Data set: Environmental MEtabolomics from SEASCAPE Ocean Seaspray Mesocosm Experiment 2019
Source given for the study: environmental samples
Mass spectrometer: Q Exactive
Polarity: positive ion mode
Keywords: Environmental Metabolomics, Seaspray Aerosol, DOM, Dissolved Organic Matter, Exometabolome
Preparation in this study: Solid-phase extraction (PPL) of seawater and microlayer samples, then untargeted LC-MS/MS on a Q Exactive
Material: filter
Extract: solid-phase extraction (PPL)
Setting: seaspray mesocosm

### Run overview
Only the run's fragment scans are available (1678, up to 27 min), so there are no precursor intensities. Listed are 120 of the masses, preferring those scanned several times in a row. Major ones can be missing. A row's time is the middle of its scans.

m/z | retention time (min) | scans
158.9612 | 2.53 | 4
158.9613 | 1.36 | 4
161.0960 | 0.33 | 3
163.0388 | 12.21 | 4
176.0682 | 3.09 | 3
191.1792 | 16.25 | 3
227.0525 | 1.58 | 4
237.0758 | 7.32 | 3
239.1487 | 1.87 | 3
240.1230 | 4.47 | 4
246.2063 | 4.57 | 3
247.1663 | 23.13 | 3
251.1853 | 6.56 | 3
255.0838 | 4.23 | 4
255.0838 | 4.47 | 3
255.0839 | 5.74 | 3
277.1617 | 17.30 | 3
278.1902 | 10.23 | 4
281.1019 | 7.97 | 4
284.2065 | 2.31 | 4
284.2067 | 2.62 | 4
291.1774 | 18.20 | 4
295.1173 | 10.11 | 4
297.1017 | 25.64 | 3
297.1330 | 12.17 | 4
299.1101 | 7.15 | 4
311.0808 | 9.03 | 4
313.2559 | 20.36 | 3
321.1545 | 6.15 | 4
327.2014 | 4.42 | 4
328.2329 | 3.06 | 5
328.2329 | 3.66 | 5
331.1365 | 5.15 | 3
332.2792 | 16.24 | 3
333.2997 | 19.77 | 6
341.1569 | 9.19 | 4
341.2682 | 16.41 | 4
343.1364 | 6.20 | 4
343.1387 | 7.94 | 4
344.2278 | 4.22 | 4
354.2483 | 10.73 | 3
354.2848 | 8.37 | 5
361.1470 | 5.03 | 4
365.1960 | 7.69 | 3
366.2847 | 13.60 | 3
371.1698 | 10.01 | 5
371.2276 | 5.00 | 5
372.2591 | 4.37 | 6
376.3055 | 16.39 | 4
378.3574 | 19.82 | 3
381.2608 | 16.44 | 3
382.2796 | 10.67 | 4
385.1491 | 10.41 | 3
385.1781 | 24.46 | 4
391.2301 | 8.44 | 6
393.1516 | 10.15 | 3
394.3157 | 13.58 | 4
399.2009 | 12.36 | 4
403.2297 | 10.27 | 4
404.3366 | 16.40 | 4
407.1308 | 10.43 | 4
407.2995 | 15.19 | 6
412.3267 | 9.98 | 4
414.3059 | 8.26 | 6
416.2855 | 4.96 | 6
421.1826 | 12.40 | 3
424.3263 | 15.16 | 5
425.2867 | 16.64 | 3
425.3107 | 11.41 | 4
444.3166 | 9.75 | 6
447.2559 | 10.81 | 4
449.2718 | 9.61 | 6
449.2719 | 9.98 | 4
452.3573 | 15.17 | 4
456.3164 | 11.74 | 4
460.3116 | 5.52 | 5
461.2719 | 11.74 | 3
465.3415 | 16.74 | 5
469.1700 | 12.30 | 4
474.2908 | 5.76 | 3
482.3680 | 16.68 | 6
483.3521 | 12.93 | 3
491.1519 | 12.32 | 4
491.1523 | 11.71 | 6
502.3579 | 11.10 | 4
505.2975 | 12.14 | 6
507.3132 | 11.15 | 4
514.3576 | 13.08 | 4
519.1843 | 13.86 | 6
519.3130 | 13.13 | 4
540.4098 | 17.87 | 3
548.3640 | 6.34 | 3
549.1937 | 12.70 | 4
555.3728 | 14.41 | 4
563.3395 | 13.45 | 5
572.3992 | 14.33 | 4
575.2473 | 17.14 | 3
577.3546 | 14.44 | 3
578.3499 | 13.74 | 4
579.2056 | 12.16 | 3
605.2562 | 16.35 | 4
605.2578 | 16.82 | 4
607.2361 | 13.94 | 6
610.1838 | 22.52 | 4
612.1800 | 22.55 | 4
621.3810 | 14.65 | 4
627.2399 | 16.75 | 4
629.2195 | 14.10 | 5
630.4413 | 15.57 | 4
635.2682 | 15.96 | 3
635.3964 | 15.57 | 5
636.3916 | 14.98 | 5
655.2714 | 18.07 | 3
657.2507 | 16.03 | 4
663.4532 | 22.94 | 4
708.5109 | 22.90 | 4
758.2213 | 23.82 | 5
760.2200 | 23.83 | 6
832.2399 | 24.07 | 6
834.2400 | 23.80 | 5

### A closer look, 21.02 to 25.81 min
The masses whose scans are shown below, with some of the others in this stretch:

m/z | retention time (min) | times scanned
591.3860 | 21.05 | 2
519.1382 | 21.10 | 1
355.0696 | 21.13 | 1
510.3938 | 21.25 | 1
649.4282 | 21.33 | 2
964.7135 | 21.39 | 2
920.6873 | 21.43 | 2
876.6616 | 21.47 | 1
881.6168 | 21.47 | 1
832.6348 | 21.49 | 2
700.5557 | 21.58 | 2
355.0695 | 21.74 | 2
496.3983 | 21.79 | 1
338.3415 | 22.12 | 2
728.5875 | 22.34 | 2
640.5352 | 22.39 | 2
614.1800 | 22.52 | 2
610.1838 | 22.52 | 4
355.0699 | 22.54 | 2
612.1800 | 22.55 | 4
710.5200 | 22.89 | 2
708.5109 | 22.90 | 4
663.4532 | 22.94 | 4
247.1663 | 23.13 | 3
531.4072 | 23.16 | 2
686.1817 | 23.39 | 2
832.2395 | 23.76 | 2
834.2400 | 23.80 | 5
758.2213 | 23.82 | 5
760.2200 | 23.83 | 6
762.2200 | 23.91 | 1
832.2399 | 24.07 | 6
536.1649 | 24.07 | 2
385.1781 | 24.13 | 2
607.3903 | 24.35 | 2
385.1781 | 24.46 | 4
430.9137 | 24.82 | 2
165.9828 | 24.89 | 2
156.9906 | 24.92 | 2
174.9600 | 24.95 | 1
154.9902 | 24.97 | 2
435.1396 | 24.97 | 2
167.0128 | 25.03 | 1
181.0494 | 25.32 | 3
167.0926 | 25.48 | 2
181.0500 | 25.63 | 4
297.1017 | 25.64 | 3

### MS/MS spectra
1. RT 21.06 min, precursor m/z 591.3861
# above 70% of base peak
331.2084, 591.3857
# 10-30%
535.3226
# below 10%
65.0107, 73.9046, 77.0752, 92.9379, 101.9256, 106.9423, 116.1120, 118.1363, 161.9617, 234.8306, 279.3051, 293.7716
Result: Tentative composition C32H56NaO8+. Confidence 0.73.
Peaks: 591.3857 C32H56NaO8+ precursor | 535.3226 C28H48NaO8+ loss of C4H8 | 331.2084 C15H32NaO6+

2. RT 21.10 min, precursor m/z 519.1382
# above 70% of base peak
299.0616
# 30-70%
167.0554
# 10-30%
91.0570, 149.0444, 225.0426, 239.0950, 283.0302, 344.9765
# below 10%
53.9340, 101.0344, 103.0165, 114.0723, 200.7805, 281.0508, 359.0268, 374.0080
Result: Reads as siloxane background ion. Confidence 0.95.

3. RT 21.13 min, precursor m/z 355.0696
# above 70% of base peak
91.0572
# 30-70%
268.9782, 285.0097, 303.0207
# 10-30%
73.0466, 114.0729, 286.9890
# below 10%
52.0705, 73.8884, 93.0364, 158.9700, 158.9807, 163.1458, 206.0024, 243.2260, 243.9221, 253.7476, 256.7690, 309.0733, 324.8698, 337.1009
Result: Reads as siloxane background ion. Confidence 0.95.

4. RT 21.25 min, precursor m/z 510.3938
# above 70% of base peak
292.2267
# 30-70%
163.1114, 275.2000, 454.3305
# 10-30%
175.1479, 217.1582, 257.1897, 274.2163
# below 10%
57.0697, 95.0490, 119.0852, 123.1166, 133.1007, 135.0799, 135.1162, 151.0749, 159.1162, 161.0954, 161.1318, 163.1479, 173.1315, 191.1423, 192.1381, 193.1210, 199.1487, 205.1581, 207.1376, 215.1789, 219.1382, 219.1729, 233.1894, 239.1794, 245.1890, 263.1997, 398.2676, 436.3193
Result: C33H52NO3+; most likely C33H51NO3 as [M+H]+. No structure assigned. Confidence 0.82.
Peaks: 454.3305 C29H44NO3+ loss of C4H8 | 292.2267 C18H30NO2+ | 275.2000 C18H27O2+ | 274.2163 C18H28NO+ | 257.1897 C18H25O+ | 233.1894 C16H25O+ | 217.1582 C15H21O+ | 199.1487 C15H19+ | 192.1381 C12H18NO+ | 191.1423 C13H19O+ | 175.1479 C13H19+ | 163.1479 C12H19+ | 163.1114 C11H15O+ | 119.0852 C9H11+

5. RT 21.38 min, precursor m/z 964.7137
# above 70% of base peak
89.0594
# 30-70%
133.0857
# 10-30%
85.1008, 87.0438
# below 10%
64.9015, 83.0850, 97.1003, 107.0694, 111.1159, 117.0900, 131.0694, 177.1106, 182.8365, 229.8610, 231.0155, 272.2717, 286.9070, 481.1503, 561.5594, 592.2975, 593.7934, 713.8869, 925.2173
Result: C48H102NO17+; most likely C48H98O17 as [M+NH4]+. No structure assigned. Confidence 0.93.
Peaks: 133.0857 C6H13O3+ | 131.0694 C6H11O3+ | 117.0900 C6H13O2+ | 111.1159 C8H15+ | 107.0694 C4H11O3+ | 97.1003 C7H13+ | 89.0594 C4H9O2+ | 87.0438 C4H7O2+ | 85.1008 C6H13+ | 83.0850 C6H11+

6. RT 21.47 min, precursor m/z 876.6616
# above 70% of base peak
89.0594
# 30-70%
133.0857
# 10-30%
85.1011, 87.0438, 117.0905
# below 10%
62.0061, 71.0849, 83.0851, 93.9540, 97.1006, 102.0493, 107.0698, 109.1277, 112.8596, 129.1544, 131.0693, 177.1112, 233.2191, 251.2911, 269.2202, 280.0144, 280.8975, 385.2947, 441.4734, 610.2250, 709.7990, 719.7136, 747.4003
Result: Tentatively CCCCCCCCCCCCCCCCOCCOCCOCCOCCOCCOCCOCCOCCOCCOCCOCCOCCOCCOCCO or a related isomer (C44H90O15, [M+NH4]+). Confidence 0.52.
Candidates for C44H90O15 [M+NH4]+, with the chance of each: 43% CCCCCCCCCCCCCCCCOCCOCCOCCOCCOCCOCCOCCOCCOCCOCCOCCOCCOCCOCCO | 57% other
Peaks: 385.2947 C22H41O5+ | 177.1112 C8H17O4+ | 133.0857 C6H13O3+ | 117.0905 C6H13O2+ | 107.0698 C4H11O3+ | 97.1006 C7H13+ | 89.0594 C4H9O2+ | 87.0438 C4H7O2+ | 85.1011 C6H13+ | 71.0849 C5H11+

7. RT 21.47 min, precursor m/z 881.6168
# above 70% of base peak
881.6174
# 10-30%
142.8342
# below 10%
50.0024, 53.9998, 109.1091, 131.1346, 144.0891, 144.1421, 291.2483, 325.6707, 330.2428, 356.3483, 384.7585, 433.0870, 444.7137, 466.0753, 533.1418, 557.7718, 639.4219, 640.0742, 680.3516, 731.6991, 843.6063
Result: Elutes with scan 6, and together they fit one molecule, C44H90O15, as [M+NH4]+ there and [M+Na]+ here. So this ion is probably C44H90NaO15+.

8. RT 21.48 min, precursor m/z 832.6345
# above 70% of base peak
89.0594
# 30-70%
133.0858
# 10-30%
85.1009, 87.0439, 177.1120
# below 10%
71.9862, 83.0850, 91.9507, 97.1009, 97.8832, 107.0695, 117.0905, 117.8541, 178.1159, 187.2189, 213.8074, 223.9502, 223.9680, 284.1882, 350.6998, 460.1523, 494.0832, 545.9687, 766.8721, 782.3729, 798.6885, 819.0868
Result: C42H90NO14+; most likely C42H86O14 as [M+NH4]+. No structure assigned. Confidence 0.94.
Peaks: 177.1120 C8H17O4+ | 133.0858 C6H13O3+ | 117.0905 C6H13O2+ | 107.0695 C4H11O3+ | 97.1009 C7H13+ | 89.0594 C4H9O2+ | 87.0439 C4H7O2+ | 85.1009 C6H13+ | 83.0850 C6H11+

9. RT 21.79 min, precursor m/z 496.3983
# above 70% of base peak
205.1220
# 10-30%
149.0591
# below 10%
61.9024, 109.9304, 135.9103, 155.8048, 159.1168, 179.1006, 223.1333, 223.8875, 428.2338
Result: C29H54NO5+; most likely C29H50O5 as [M+NH4]+. No structure assigned. Confidence 0.77.
Peaks: 223.1333 C13H19O3+ | 205.1220 C13H17O2+ | 159.1168 C12H15+ | 149.0591 C9H9O2+

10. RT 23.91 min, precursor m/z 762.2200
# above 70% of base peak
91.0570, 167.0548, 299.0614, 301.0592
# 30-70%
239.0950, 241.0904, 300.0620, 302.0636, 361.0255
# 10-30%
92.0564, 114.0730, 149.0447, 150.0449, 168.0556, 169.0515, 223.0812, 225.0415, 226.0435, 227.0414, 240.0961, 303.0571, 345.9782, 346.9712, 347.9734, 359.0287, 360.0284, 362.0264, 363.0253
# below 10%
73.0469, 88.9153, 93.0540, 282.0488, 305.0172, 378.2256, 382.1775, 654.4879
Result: Fragments with one fitting formula: 93.0540 C3H9O3+.

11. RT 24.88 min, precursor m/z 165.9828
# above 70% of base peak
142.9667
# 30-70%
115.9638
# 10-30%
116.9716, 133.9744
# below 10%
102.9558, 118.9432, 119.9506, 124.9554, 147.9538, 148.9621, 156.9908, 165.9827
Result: Reads as inorganic or metal-containing ion. Confidence 0.80.

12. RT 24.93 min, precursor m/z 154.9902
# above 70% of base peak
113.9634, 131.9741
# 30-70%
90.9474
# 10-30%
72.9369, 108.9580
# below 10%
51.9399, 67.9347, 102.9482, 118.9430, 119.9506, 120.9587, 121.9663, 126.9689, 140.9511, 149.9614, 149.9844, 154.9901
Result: Reads as inorganic or metal-containing ion. Confidence 0.80.

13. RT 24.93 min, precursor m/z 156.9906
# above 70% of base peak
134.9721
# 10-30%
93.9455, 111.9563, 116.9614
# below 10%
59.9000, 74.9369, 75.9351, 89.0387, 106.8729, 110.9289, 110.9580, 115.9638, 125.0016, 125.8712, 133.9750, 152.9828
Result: Reads as inorganic or metal-containing ion. Confidence 0.80.

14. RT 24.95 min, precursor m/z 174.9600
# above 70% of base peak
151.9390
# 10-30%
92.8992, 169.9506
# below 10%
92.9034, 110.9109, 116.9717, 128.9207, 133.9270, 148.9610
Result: Reads as inorganic or metal-containing ion. Confidence 0.80.

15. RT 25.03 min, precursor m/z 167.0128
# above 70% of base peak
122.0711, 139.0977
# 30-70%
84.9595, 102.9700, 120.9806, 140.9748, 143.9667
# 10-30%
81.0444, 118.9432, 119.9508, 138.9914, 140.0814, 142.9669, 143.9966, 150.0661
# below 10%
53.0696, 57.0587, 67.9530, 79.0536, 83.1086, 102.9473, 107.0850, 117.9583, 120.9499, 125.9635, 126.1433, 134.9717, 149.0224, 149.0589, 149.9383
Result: No annotation.

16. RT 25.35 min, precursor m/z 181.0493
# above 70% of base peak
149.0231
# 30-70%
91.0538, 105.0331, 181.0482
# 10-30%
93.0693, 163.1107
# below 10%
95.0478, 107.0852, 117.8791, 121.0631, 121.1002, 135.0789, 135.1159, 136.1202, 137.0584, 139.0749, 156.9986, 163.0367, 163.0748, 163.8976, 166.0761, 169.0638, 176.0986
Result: Losses from the precursor: CH4O to 149.0231. Ranked ion formulas (unconfirmed): C9H9O4+ 0.92. If C9H9O4+: peaks explained: 149.0231 C8H5O3+, 105.0331 C7H5O+, 93.0693 C7H9+, 91.0538 C7H7+.

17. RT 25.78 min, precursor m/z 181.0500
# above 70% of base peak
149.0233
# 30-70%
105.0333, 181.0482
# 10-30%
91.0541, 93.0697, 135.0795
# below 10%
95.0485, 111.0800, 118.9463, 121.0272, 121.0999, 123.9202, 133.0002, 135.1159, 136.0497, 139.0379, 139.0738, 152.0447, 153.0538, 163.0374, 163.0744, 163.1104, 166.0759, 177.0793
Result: Losses from the precursor: CH4O to 149.0233. Ranked ion formulas (unconfirmed): C9H9O4+ 0.79. If C9H9O4+: assigned product ions: 149.0233 C8H5O3+, 139.0379 C7H7O3+, 105.0333 C7H5O+, 95.0485 C6H7O+, 93.0697 C7H9+, 91.0541 C7H7+.

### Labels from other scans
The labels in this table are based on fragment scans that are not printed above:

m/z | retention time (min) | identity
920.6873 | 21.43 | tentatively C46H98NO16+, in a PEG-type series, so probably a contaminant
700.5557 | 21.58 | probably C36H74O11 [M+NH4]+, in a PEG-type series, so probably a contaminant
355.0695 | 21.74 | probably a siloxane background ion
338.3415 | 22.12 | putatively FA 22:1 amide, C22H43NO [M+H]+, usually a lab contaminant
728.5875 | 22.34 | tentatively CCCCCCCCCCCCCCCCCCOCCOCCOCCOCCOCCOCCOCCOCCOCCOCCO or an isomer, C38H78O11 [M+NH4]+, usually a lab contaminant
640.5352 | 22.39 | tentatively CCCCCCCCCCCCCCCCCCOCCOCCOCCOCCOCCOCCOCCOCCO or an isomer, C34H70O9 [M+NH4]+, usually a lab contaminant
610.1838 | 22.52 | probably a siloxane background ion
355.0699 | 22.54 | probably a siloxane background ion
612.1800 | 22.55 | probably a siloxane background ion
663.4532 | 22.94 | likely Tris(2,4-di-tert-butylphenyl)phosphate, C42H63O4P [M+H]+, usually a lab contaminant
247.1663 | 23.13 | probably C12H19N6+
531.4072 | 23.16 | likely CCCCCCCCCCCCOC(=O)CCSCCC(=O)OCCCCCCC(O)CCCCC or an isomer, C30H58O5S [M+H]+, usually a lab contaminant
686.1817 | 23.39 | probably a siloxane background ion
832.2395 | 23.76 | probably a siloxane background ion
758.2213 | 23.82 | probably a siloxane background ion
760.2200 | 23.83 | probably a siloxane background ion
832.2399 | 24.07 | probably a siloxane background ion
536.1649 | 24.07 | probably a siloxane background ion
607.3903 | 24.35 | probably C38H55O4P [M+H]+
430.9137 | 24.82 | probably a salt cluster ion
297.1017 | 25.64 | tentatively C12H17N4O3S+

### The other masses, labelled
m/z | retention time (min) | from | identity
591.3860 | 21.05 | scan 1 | tentatively C32H56NaO8+
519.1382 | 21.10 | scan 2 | probably a siloxane background ion
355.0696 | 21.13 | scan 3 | probably a siloxane background ion
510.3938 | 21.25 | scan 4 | probably C33H51NO3 [M+H]+
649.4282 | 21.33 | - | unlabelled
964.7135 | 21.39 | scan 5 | probably C48H98O17 [M+NH4]+, in a PEG-type series, so probably a contaminant
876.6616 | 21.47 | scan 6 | tentatively CCCCCCCCCCCCCCCCOCCOCCOCCOCCOCCOCCOCCOCCOCCOCCOCCOCCOCCOCCO or an isomer, C44H90O15 [M+NH4]+, usually a lab contaminant
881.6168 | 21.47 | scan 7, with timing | probably [M+Na]+ of the molecule that gives 876.6616 (C44H90O15), usually a lab contaminant
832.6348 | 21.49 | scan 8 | probably C42H86O14 [M+NH4]+, in a PEG-type series, so probably a contaminant
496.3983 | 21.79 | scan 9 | probably C29H50O5 [M+NH4]+
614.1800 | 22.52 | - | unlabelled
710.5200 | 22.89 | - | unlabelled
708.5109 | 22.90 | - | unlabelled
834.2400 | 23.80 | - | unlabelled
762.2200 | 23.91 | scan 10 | unlabelled
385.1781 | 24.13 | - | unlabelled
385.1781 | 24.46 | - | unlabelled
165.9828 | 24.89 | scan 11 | probably an inorganic or metal-containing ion
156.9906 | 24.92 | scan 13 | probably an inorganic or metal-containing ion
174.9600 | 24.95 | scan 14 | probably an inorganic or metal-containing ion
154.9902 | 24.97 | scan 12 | probably an inorganic or metal-containing ion
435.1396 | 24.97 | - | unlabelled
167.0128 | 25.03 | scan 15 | unlabelled
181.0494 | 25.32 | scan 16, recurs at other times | unlabelled (perhaps background, or a peak's tail)
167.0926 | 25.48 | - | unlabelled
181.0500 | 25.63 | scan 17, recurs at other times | unlabelled (perhaps background, or a peak's tail)

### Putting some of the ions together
- At 21.47 min, 2 masses probably come from one molecule, tentatively CCCCCCCCCCCCCCCCOCCOCCOCCOCCOCCOCCOCCOCCOCCOCCOCCOCCOCCOCCO or an isomer (C44H90O15), usually a lab contaminant: 876.6616 [M+NH4]+ and 881.6168 [M+Na]+.